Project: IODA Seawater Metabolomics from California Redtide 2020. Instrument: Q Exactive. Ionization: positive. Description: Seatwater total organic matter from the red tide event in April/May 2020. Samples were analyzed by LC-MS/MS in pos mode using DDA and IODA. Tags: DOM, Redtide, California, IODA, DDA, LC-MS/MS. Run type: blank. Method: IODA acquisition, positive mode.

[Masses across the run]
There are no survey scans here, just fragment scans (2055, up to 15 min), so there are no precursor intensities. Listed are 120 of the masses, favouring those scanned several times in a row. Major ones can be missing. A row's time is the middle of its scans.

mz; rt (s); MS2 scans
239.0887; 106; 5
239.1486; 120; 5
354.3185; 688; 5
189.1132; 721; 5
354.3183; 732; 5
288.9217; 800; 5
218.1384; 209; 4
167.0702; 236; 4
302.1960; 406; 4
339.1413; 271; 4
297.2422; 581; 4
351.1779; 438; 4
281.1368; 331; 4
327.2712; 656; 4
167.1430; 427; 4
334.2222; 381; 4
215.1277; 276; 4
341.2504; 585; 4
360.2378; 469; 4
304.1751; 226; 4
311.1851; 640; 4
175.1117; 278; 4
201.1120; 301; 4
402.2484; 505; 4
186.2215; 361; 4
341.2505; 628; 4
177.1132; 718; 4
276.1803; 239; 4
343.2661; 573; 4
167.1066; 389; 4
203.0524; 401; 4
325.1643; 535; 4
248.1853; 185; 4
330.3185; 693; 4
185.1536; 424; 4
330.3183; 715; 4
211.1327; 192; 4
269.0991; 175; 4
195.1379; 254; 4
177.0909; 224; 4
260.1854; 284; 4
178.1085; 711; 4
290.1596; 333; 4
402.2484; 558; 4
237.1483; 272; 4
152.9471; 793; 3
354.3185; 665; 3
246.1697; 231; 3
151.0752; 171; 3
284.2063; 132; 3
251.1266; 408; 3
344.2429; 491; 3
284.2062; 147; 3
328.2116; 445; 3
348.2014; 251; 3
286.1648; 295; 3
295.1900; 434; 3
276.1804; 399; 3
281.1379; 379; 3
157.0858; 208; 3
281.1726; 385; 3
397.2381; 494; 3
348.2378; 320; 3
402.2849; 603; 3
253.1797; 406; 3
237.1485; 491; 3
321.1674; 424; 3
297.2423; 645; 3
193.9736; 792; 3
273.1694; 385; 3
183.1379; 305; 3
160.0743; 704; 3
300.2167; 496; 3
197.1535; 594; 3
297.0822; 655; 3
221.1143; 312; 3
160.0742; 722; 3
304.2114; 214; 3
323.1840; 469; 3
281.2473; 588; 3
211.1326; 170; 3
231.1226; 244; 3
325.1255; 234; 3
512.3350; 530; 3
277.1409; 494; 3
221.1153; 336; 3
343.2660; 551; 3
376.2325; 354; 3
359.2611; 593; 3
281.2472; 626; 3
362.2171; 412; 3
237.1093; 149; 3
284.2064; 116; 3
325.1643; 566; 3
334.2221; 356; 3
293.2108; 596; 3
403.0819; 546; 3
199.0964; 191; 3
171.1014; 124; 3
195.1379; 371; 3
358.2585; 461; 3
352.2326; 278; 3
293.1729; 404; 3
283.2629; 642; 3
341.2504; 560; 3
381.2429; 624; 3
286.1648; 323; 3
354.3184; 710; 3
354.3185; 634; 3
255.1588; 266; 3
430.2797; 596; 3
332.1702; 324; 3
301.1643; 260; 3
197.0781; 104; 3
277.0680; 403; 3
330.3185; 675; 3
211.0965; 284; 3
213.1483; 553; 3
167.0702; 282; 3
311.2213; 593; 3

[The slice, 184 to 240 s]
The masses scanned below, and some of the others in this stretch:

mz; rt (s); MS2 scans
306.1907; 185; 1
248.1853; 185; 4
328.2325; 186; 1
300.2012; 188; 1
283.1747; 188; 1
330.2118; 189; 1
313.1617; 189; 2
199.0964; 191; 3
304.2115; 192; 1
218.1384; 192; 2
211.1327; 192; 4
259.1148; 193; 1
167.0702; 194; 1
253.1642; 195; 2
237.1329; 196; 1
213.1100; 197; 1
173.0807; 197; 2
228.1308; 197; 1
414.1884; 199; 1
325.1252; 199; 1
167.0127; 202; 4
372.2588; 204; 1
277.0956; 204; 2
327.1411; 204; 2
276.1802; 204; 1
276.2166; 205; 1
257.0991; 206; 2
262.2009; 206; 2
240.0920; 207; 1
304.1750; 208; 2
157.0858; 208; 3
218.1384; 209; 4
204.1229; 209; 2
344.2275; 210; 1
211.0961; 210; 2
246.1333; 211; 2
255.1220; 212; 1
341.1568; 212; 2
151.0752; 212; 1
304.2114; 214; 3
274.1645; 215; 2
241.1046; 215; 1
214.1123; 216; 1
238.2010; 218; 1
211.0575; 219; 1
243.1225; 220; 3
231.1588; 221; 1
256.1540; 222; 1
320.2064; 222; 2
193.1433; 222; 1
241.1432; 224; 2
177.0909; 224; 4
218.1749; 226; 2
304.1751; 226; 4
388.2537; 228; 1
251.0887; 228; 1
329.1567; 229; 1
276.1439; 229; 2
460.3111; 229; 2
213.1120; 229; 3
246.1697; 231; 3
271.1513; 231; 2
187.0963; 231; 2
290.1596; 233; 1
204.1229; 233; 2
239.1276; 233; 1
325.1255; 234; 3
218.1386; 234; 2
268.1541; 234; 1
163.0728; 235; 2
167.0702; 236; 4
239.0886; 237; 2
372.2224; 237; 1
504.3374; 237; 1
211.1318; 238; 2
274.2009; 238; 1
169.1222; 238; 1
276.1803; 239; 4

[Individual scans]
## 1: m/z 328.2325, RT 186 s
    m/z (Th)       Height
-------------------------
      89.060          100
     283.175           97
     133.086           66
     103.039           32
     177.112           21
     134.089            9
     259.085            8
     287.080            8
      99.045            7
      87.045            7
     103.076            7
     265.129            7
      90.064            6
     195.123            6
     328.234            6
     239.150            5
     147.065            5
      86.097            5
Ion C14H34NO7+, likely [M+NH4]+ of C14H30O7; structure open. (p = 0.88). Likely class: Organooxygen compounds.
Structure candidates for C14H30O7 [M+NH4]+, most likely first: CCOCCOCCOCCOCCOCCOCCO (0.38) | CCC(O)COCCOCCOCCOCCOCCO (0.04) | not listed (0.58)
Peaks: m/z 87.045 C4H7O2+ | m/z 89.060 C4H9O2+ | m/z 99.045 C5H7O2+ | m/z 103.039 C4H7O3+ | m/z 103.076 C5H11O2+ | m/z 147.065 C6H11O4+ | m/z 177.112 C8H17O4+ | m/z 195.123 C8H19O5+ | m/z 239.150 C10H23O6+ (C4H11NO lost) | m/z 283.175 C12H27O7+ (C2H7N lost) | m/z 328.234 C14H34NO7+ precursor

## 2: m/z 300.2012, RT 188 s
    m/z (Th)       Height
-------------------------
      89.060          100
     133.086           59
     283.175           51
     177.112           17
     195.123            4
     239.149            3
C12H26O7, seen as [M+NH4]+; assigned to Hexaethylene glycol, OCCOCCOCCOCCOCCOCCO. (p = 0.95). Likely class: Organooxygen compounds.
Structure candidates for C12H26O7 [M+NH4]+, most likely first: Hexaethylene glycol, OCCOCCOCCOCCOCCOCCO (0.95) | not listed (0.05)
Peaks: m/z 89.060 C4H9O2+ (*CCOCCO) | m/z 283.175 C12H27O7+ (NH3 lost)

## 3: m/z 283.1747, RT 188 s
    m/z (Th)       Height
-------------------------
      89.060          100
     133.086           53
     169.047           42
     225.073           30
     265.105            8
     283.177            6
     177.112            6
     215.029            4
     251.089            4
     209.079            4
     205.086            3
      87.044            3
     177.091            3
Elutes with scan 2, and together they fit one molecule, C12H26O7, as [M+NH4]+ there and [M+H]+ here. [M+H]+ of C12H26O7; best candidate, uncertain: Hexaethylene glycol, OCCOCCOCCOCCOCCOCCO. (p = 0.62).
Structure candidates for C12H26O7 [M+H]+, most likely first: Hexaethylene glycol, OCCOCCOCCOCCOCCOCCO (0.62) | not listed (0.38)
Peaks: m/z 89.060 C4H9O2+ | m/z 177.112 C8H17O4+ | m/z 283.177 C12H27O7+ precursor

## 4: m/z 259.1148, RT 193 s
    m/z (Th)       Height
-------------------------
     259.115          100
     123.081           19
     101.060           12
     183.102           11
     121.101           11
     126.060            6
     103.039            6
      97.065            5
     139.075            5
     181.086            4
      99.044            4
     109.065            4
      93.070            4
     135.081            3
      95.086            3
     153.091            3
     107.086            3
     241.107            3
By mass alone: 109.065 C7H9O+, 107.086 C8H11+, 103.039 C4H7O3+, 101.060 C5H9O2+, 97.065 C6H9O+, 95.086 C7H11+, 93.070 C7H9+.

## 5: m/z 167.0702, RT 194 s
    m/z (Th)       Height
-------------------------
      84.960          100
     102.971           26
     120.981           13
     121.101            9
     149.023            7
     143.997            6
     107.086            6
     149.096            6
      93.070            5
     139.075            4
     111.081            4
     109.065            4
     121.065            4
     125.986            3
Ion C9H11O3+, likely [M+H]+ of C9H10O3; structure open. Some main peaks are unassigned, so the spectrum may be mixed.

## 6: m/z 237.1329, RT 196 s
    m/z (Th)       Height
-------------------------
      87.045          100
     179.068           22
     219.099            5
By mass alone: 87.045 C4H7O2+. Candidate ion formulas, none certain: C10H21O6+, score 0.49.

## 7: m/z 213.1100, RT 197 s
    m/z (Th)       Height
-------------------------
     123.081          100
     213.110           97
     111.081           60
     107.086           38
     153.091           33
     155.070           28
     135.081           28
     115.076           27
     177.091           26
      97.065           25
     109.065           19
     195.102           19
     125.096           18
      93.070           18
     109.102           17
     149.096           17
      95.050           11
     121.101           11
Best ion formula, uncertain: C9H18NaO4+. Another ion of the same compound would help confirm this. (p = 0.51).
Peaks: m/z 93.070 C7H9+ | m/z 95.050 C6H7O+ | m/z 97.065 C6H9O+ | m/z 107.086 C8H11+ | m/z 109.065 C7H9O+ | m/z 109.102 C8H13+ | m/z 111.081 C7H11O+ | m/z 115.076 C6H11O2+ (C3H7NaO2 lost) | m/z 125.096 C8H13O+ | m/z 153.091 C9H13O2+ | m/z 213.110 C9H18NaO4+ precursor

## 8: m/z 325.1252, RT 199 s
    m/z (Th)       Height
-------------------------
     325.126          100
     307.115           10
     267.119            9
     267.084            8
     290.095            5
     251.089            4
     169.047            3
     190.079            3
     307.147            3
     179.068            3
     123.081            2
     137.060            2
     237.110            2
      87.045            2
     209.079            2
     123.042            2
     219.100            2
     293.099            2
Ion C14H22NaO7+, likely [M+Na]+ of C14H22O7; structure open. (p = 0.84).
Peaks: m/z 87.045 C4H7O2+ | m/z 123.042 C5H8NaO2+ | m/z 137.060 C8H9O2+ | m/z 169.047 C6H10NaO4+ | m/z 179.068 C8H12NaO3+ | m/z 209.079 C9H14NaO4+ | m/z 219.100 C11H16NaO3+ | m/z 237.110 C11H18NaO4+ (C3H4O3 lost) | m/z 251.089 C11H16NaO5+ (C3H6O2 lost) | m/z 267.084 C11H16NaO6+ (C3H6O lost) | m/z 307.115 C14H20NaO6+ (H2O lost) | m/z 325.126 C14H22NaO7+ precursor

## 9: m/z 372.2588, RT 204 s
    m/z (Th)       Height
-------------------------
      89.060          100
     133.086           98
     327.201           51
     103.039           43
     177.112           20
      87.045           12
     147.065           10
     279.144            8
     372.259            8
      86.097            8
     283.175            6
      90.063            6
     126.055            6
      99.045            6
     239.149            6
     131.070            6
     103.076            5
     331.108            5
Ion C16H38NO8+, likely [M+NH4]+ of C16H34O8; structure open. (p = 0.82).
Structure candidates for C16H34O8 [M+NH4]+, most likely first: CCOCCOCCOCCOCCOCCOCCOCCO (0.13) | not listed (0.87)
Peaks: m/z 87.045 C4H7O2+ | m/z 89.060 C4H9O2+ | m/z 99.045 C5H7O2+ | m/z 103.039 C4H7O3+ | m/z 103.076 C5H11O2+ | m/z 131.070 C6H11O3+ | m/z 147.065 C6H11O4+ | m/z 177.112 C8H17O4+ | m/z 327.201 C14H31O8+ (C2H7N lost) | m/z 372.259 C16H38NO8+ precursor

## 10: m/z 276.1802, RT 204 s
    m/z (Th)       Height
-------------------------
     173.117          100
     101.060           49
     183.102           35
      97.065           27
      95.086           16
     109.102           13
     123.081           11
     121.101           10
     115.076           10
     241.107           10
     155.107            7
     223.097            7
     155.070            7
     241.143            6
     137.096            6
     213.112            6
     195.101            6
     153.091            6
Ion C13H26NO5+, likely [M+NH4]+ of C13H22O5; structure open. (p = 0.79).
Peaks: m/z 95.086 C7H11+ | m/z 97.065 C6H9O+ | m/z 101.060 C5H9O2+ | m/z 109.102 C8H13+ | m/z 115.076 C6H11O2+ | m/z 155.107 C9H15O2+ | m/z 173.117 C9H17O3+ | m/z 183.102 C10H15O3+ | m/z 195.101 C11H15O3+ | m/z 241.143 C13H21O4+ (H2O + NH3 lost)

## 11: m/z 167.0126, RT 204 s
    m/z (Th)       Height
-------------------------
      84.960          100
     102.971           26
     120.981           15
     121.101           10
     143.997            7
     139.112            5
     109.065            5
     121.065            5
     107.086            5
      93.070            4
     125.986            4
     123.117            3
Reads as inorganic or metal-containing ion. (p = 0.80)

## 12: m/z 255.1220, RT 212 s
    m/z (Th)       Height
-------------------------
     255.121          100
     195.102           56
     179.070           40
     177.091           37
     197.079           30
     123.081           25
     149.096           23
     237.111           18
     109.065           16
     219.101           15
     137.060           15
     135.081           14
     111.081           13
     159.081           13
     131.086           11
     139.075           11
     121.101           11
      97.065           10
Mass differences fit 2 H2O to 219.101, C2H4O2 to 195.102, C6H10O4 to 109.065. Candidate ion formulas, none certain: C13H19O5+, score 0.89. Top candidate: [M+H]+ of C13H18O5. Assuming C13H19O5+: fragments: 195.102 C11H15O3+, 179.070 C10H11O3+, 177.091 C11H13O2+, 159.081 C11H11O+, 149.096 C10H13O+, 139.075 C8H11O2+, 137.060 C8H9O2+, 131.086 C10H11+, 111.081 C7H11O+, 109.065 C7H9O+, 97.065 C6H9O+. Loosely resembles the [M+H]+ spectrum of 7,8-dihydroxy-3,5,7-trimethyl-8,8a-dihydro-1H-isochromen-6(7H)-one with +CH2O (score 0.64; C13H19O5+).

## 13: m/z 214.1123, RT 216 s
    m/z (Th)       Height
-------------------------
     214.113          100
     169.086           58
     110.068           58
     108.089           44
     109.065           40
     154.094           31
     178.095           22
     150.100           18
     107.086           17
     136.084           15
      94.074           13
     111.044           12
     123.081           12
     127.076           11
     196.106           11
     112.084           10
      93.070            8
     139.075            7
By mass alone: 107.086 C8H11+, 93.070 C7H9+.

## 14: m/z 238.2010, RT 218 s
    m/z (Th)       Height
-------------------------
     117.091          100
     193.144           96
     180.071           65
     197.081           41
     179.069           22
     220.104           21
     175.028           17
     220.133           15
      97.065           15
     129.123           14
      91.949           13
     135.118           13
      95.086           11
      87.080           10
Best ion formula, uncertain: C11H28NO4+. This spectrum alone may not be enough to confirm it. (p = 0.53).
Peaks: m/z 87.080 C5H11O+ | m/z 95.086 C7H11+ | m/z 97.065 C6H9O+ | m/z 117.091 C6H13O2+ | m/z 135.118 C10H15+ | m/z 193.144 C9H21O4+ (C2H7N lost)

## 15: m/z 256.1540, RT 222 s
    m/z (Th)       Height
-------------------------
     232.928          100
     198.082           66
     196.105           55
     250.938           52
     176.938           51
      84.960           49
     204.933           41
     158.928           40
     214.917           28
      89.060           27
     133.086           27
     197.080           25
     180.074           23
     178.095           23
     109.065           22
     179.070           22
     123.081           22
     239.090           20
Best ion formula, uncertain: C13H22NO4+. Another ion of the same compound would help confirm this. Some main peaks are unassigned, so the spectrum may be mixed.

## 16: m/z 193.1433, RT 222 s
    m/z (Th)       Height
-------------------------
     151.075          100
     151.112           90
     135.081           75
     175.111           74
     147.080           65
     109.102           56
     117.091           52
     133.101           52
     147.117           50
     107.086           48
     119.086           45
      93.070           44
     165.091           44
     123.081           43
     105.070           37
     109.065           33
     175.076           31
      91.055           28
Ion C9H21O4+, likely [M+H]+ of C9H20O4; structure open.

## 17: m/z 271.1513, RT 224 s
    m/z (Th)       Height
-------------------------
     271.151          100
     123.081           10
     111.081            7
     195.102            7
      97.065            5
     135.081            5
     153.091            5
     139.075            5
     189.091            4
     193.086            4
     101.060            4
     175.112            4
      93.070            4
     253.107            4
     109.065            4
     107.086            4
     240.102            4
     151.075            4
By mass alone: 107.086 C8H11+, 101.060 C5H9O2+, 93.070 C7H9+. Candidate ion formulas, none certain: C12H24NaO5+, score 0.11. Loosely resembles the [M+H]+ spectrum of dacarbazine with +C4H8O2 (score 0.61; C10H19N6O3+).

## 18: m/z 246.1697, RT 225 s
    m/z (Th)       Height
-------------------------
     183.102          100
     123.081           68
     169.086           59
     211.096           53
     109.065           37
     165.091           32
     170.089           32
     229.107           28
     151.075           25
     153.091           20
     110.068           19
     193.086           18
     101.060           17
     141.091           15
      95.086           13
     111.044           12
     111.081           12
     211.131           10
Ion C12H24NO4+, likely [M+NH4]+ of C12H20O4; structure open. (p = 0.95).
Peaks: m/z 95.086 C7H11+ | m/z 101.060 C5H9O2+ | m/z 109.065 C7H9O+ | m/z 111.044 C6H7O2+ | m/z 111.081 C7H11O+ | m/z 141.091 C8H13O2+ | m/z 151.075 C9H11O2+ | m/z 153.091 C9H13O2+ | m/z 165.091 C10H13O2+ | m/z 169.086 C9H13O3+ | m/z 183.102 C10H15O3+

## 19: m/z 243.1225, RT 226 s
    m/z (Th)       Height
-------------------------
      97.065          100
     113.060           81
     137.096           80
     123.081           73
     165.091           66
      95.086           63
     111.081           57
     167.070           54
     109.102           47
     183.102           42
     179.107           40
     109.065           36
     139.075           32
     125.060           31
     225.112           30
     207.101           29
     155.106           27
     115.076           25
Composition C12H19O5+; not identified further. (p = 0.99).
Peaks: m/z 95.086 C7H11+ | m/z 97.065 C6H9O+ | m/z 109.065 C7H9O+ | m/z 109.102 C8H13+ | m/z 111.081 C7H11O+ | m/z 113.060 C6H9O2+ | m/z 115.076 C6H11O2+ | m/z 125.060 C7H9O2+ | m/z 139.075 C8H11O2+ | m/z 155.106 C9H15O2+ (C3H4O3 lost) | m/z 165.091 C10H13O2+ (C2H6O3 lost) | m/z 167.070 C9H11O3+ (C3H8O2 lost) | m/z 179.107 C11H15O2+ (CH2O2 + H2O lost) | m/z 183.102 C10H15O3+ (C2H4O2 lost)

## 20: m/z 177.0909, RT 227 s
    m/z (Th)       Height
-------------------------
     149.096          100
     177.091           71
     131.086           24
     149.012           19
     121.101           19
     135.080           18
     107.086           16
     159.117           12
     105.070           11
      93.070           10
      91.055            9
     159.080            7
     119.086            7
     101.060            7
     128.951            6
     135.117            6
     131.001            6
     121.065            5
Composition C11H13O2+; not identified further. (p = 1.00).
Peaks: m/z 91.055 C7H7+ (C4H6O2 lost) | m/z 93.070 C7H9+ (C4H4O2 lost) | m/z 101.060 C5H9O2+ (C6H4 lost) | m/z 105.070 C8H9+ (C3H4O2 lost) | m/z 107.086 C8H11+ (C3H2O2 lost) | m/z 119.086 C9H11+ (C2H2O2 lost) | m/z 121.065 C8H9O+ (C3H4O lost) | m/z 131.086 C10H11+ (CH2O2 lost) | m/z 149.096 C10H13O+ (CO lost) | m/z 159.080 C11H11O+ (H2O lost) | m/z 177.091 C11H13O2+ precursor

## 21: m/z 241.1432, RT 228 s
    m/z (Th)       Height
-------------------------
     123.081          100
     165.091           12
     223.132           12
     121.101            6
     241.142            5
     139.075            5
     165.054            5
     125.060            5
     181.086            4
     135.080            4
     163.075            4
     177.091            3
Ion C13H21O4+, likely [M+H]+ of C13H20O4; structure open. (p = 0.96).
Peaks: m/z 125.060 C7H9O2+ | m/z 139.075 C8H11O2+ | m/z 165.091 C10H13O2+ (C3H8O2 lost) | m/z 181.086 C10H13O3+ (C3H8O lost) | m/z 241.142 C13H21O4+ precursor

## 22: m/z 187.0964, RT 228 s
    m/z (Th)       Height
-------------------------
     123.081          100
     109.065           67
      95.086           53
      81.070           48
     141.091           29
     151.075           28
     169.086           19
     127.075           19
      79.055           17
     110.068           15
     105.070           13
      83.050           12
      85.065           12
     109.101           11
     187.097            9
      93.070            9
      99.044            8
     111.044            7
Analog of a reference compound (CC=CC(CC(=O)O)CC(=O)O); mass difference +14.0157, +CH2. Likely C9H14O4, observed as [M+H]+. The scaffold is a hypothesis.
Peaks: m/z 79.055 C6H7+ | m/z 81.070 C6H9+ | m/z 85.065 C5H9O+ | m/z 93.070 C7H9+ (C2H6O4 lost) | m/z 95.086 C7H11+ (C2H4O4 lost) | m/z 99.044 C5H7O2+ (C4H8O2 lost) | m/z 105.070 C8H9+ | m/z 109.065 C7H9O+ (C2H6O3 lost) | m/z 111.044 C6H7O2+ (C3H8O2 lost) | m/z 127.075 C7H11O2+ (C2H4O2 lost) | m/z 141.091 C8H13O2+ (CH2O2 lost) | m/z 151.075 C9H11O2+ (2 H2O lost) | m/z 169.086 C9H13O3+ (H2O lost) | m/z 187.097 C9H15O4+ precursor

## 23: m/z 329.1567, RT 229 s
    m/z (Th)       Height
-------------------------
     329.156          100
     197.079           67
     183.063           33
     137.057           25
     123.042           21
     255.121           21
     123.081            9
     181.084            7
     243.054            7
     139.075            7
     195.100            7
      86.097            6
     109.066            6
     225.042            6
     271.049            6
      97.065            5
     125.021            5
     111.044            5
Ion C14H26NaO7+, likely [M+Na]+ of C14H26O7; structure open. (p = 0.77).
Peaks: m/z 97.065 C6H9O+ | m/z 109.066 C7H9O+ | m/z 111.044 C6H7O2+ | m/z 123.042 C5H8NaO2+ | m/z 125.021 C4H6NaO3+ | m/z 137.057 C6H10NaO2+ | m/z 181.084 C8H14NaO3+ | m/z 183.063 C7H12NaO4+ | m/z 195.100 C9H16NaO3+ | m/z 197.079 C8H14NaO4+ | m/z 255.121 C11H20NaO5+ (C3H6O2 lost) | m/z 329.156 C14H26NaO7+ precursor

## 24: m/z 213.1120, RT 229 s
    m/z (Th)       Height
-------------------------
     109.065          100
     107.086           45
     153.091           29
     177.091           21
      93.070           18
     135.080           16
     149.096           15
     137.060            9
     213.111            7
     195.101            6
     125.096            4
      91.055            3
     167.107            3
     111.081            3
Ion C11H17O4+, likely [M+H]+ of C11H16O4; structure open. (p = 0.89).
Peaks: m/z 93.070 C7H9+ | m/z 107.086 C8H11+ | m/z 109.065 C7H9O+ | m/z 125.096 C8H13O+ (C3H4O3 lost) | m/z 137.060 C8H9O2+ (C3H8O2 lost) | m/z 149.096 C10H13O+ (CH2O2 + H2O lost) | m/z 153.091 C9H13O2+ (C2H4O2 lost) | m/z 177.091 C11H13O2+ (2 H2O lost) | m/z 195.101 C11H15O3+ (H2O lost) | m/z 213.111 C11H17O4+ precursor

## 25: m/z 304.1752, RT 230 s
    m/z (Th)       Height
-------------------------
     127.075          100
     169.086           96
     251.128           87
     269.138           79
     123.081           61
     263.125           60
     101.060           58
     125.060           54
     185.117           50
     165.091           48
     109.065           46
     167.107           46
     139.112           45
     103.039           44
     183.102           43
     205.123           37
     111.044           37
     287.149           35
Ion C14H26NO6+, likely [M+NH4]+ of C14H22O6; structure open. (p = 0.98).
Peaks: m/z 101.060 C5H9O2+ | m/z 103.039 C4H7O3+ | m/z 109.065 C7H9O+ | m/z 111.044 C6H7O2+ | m/z 125.060 C7H9O2+ | m/z 127.075 C7H11O2+ | m/z 139.112 C9H15O+ | m/z 165.091 C10H13O2+ | m/z 167.107 C10H15O2+ | m/z 169.086 C9H13O3+ | m/z 183.102 C10H15O3+ | m/z 185.117 C10H17O3+ | m/z 205.123 C13H17O2+ | m/z 251.128 C14H19O4+ (2 H2O + NH3 lost) | m/z 269.138 C14H21O5+ (H2O + NH3 lost) | m/z 287.149 C14H23O6+ (NH3 lost)

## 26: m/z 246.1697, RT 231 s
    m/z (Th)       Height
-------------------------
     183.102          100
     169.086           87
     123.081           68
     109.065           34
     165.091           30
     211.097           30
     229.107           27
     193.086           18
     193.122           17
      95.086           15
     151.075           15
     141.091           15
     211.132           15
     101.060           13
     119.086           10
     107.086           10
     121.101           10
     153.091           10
Ion C12H24NO4+, likely [M+NH4]+ of C12H20O4; structure open. (p = 0.94).
Peaks: m/z 95.086 C7H11+ | m/z 101.060 C5H9O2+ | m/z 107.086 C8H11+ | m/z 109.065 C7H9O+ | m/z 119.086 C9H11+ | m/z 141.091 C8H13O2+ | m/z 151.075 C9H11O2+ | m/z 153.091 C9H13O2+ | m/z 165.091 C10H13O2+ | m/z 169.086 C9H13O3+ | m/z 183.102 C10H15O3+ | m/z 193.122 C12H17O2+ (2 H2O + NH3 lost)

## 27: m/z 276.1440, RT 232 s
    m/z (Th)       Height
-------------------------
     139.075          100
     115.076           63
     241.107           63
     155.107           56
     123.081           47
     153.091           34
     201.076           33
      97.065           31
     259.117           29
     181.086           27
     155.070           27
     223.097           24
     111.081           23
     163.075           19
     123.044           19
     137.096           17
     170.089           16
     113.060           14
Composition C12H22NO6+; not identified further. (p = 1.00).
Peaks: m/z 97.065 C6H9O+ | m/z 111.081 C7H11O+ | m/z 113.060 C6H9O2+ | m/z 115.076 C6H11O2+ | m/z 123.044 C7H7O2+ | m/z 139.075 C8H11O2+ | m/z 153.091 C9H13O2+ | m/z 155.070 C8H11O3+ | m/z 155.107 C9H15O2+ | m/z 163.075 C10H11O2+ | m/z 181.086 C10H13O3+ | m/z 201.076 C9H13O5+ (C3H9NO lost) | m/z 223.097 C12H15O4+ (2 H2O + NH3 lost) | m/z 241.107 C12H17O5+ (H2O + NH3 lost) | m/z 259.117 C12H19O6+ (NH3 lost)

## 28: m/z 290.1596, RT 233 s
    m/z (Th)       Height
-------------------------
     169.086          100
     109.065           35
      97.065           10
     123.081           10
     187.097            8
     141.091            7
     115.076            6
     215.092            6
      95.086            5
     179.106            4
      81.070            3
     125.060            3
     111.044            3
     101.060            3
Ion C13H24NO6+, likely [M+NH4]+ of C13H20O6; structure open. (p = 0.83).
Peaks: m/z 95.086 C7H11+ | m/z 97.065 C6H9O+ | m/z 109.065 C7H9O+ | m/z 115.076 C6H11O2+ | m/z 141.091 C8H13O2+ | m/z 169.086 C9H13O3+ | m/z 179.106 C11H15O2+ | m/z 187.097 C9H15O4+ | m/z 215.092 C10H15O5+ (C3H9NO lost)

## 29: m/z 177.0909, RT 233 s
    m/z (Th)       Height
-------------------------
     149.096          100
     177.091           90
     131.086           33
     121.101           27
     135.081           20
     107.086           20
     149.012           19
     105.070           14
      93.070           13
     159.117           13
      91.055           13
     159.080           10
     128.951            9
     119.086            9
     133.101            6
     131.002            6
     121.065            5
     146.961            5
Composition C11H13O2+; not identified further. (p = 1.00).
Peaks: m/z 91.055 C7H7+ (C4H6O2 lost) | m/z 93.070 C7H9+ (C4H4O2 lost) | m/z 105.070 C8H9+ (C3H4O2 lost) | m/z 107.086 C8H11+ (C3H2O2 lost) | m/z 119.086 C9H11+ (C2H2O2 lost) | m/z 121.065 C8H9O+ (C3H4O lost) | m/z 131.086 C10H11+ (CH2O2 lost) | m/z 149.096 C10H13O+ (CO lost) | m/z 159.080 C11H11O+ (H2O lost) | m/z 177.091 C11H13O2+ precursor

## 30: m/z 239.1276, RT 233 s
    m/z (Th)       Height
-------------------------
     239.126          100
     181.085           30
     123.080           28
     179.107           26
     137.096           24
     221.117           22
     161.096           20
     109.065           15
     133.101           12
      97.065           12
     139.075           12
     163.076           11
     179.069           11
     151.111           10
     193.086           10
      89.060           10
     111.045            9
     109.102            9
Mass differences fit H2O to 221.117, C2H6O to 193.086, C2H4O2 to 179.107. By mass alone: 111.045 C6H7O2+, 109.102 C8H13+, 109.065 C7H9O+, 97.065 C6H9O+, 89.060 C4H9O2+.

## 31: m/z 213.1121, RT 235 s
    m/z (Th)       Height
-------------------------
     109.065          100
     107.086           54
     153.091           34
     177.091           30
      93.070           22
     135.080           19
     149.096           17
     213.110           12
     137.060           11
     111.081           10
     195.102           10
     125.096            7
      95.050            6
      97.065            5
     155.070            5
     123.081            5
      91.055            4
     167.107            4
Composition C11H17O4+; not identified further. (p = 1.00).
Peaks: m/z 91.055 C7H7+ | m/z 93.070 C7H9+ | m/z 95.050 C6H7O+ | m/z 97.065 C6H9O+ | m/z 107.086 C8H11+ | m/z 109.065 C7H9O+ | m/z 111.081 C7H11O+ | m/z 125.096 C8H13O+ (C3H4O3 lost) | m/z 137.060 C8H9O2+ (C3H8O2 lost) | m/z 149.096 C10H13O+ (CH2O2 + H2O lost) | m/z 153.091 C9H13O2+ (C2H4O2 lost) | m/z 155.070 C8H11O3+ (C3H6O lost) | m/z 167.107 C10H15O2+ (CH2O2 lost) | m/z 177.091 C11H13O2+ (2 H2O lost) | m/z 195.102 C11H15O3+ (H2O lost) | m/z 213.110 C11H17O4+ precursor

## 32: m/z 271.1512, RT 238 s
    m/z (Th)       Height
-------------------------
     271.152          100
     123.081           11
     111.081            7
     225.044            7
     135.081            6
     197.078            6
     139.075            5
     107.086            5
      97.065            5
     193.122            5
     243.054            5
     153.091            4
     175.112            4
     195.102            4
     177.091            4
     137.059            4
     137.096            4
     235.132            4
Mass differences fit 2 H2O to 235.132. By mass alone: 107.086 C8H11+.

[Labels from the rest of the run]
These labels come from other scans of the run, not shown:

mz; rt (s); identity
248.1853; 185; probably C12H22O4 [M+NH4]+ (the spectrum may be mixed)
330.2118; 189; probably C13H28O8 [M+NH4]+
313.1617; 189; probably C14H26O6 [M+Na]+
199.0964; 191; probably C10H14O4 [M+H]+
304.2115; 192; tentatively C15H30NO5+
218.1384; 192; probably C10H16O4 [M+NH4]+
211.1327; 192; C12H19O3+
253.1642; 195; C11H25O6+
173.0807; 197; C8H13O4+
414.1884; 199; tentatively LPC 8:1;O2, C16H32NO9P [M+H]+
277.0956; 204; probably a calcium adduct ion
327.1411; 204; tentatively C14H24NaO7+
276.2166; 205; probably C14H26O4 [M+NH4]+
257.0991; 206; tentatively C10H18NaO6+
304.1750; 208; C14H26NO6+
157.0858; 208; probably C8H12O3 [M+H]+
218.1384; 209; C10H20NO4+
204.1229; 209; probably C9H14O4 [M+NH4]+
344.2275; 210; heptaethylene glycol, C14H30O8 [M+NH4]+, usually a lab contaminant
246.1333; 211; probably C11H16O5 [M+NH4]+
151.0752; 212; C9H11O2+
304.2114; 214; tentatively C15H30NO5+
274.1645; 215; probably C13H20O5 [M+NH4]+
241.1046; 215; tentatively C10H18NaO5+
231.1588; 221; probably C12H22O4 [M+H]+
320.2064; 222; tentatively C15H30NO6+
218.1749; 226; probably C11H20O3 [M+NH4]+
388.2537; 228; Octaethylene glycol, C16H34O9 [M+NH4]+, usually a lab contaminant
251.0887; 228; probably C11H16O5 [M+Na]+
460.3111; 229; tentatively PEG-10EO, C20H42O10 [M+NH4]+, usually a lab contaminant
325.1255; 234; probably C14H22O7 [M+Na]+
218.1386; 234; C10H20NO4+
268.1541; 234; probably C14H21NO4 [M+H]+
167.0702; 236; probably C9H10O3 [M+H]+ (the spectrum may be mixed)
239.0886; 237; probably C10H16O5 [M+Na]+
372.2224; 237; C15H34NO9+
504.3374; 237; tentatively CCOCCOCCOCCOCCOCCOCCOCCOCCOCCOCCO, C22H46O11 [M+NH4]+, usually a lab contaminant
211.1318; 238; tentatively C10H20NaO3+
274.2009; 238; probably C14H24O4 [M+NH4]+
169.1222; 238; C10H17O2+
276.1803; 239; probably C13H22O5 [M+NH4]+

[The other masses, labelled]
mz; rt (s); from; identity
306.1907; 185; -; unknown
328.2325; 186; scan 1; probably C14H30O7 [M+NH4]+
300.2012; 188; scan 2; Hexaethylene glycol, C12H26O7 [M+NH4]+, usually a lab contaminant
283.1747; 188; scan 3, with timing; probably [M+H]+ of the molecule that gives 300.2012 (Hexaethylene glycol), usually a lab contaminant
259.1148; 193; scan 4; unknown
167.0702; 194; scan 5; probably C9H10O3 [M+H]+ (the spectrum may be mixed)
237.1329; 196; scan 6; unknown
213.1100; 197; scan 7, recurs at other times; tentatively C9H18NaO4+ (perhaps background, or a peak's tail)
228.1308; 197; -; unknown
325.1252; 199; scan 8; probably C14H22O7 [M+Na]+
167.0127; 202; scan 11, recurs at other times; probably an inorganic or metal-containing ion (perhaps background, or a peak's tail)
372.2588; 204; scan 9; probably C16H34O8 [M+NH4]+
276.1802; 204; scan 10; probably C13H22O5 [M+NH4]+
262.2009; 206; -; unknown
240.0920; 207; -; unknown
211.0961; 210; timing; probably [M+H-H2O]+ of the molecule that gives 246.1333 (C11H16O5)
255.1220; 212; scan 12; unknown
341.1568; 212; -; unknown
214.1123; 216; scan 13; unknown
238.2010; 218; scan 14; tentatively C11H28NO4+
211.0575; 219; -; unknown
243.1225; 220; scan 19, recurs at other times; C12H19O5+ (perhaps background, or a peak's tail)
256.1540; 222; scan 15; tentatively C13H22NO4+ (the spectrum may be mixed)
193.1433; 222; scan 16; probably C9H20O4 [M+H]+
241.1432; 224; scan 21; probably C13H20O4 [M+H]+
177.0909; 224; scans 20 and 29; C11H13O2+
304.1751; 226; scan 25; probably C14H22O6 [M+NH4]+
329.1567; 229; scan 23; probably C14H26O7 [M+Na]+
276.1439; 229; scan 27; C12H22NO6+
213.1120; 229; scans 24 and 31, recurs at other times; probably C11H16O4 [M+H]+ (perhaps background, or a peak's tail)
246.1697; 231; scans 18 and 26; probably C12H20O4 [M+NH4]+
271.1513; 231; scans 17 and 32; unknown
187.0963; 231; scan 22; probably C9H14O4 [M+H]+
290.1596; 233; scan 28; probably C13H20O6 [M+NH4]+
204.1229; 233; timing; probably [M+NH4]+ of the molecule that gives 187.0963 (C9H14O4)
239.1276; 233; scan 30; unknown
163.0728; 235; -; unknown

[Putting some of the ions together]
- At 188 s, 2 masses probably come from one molecule, Hexaethylene glycol (C12H26O7), usually a lab contaminant: 300.2012 [M+NH4]+ and 283.1747 [M+H]+.
- At 211 s, 2 masses probably come from one molecule, C11H16O5: 246.1333 [M+NH4]+ and 211.0961 [M+H-H2O]+.
- At 231 s, 2 masses probably come from one molecule, C9H14O4: 187.0963 [M+H]+ and 204.1229 [M+NH4]+.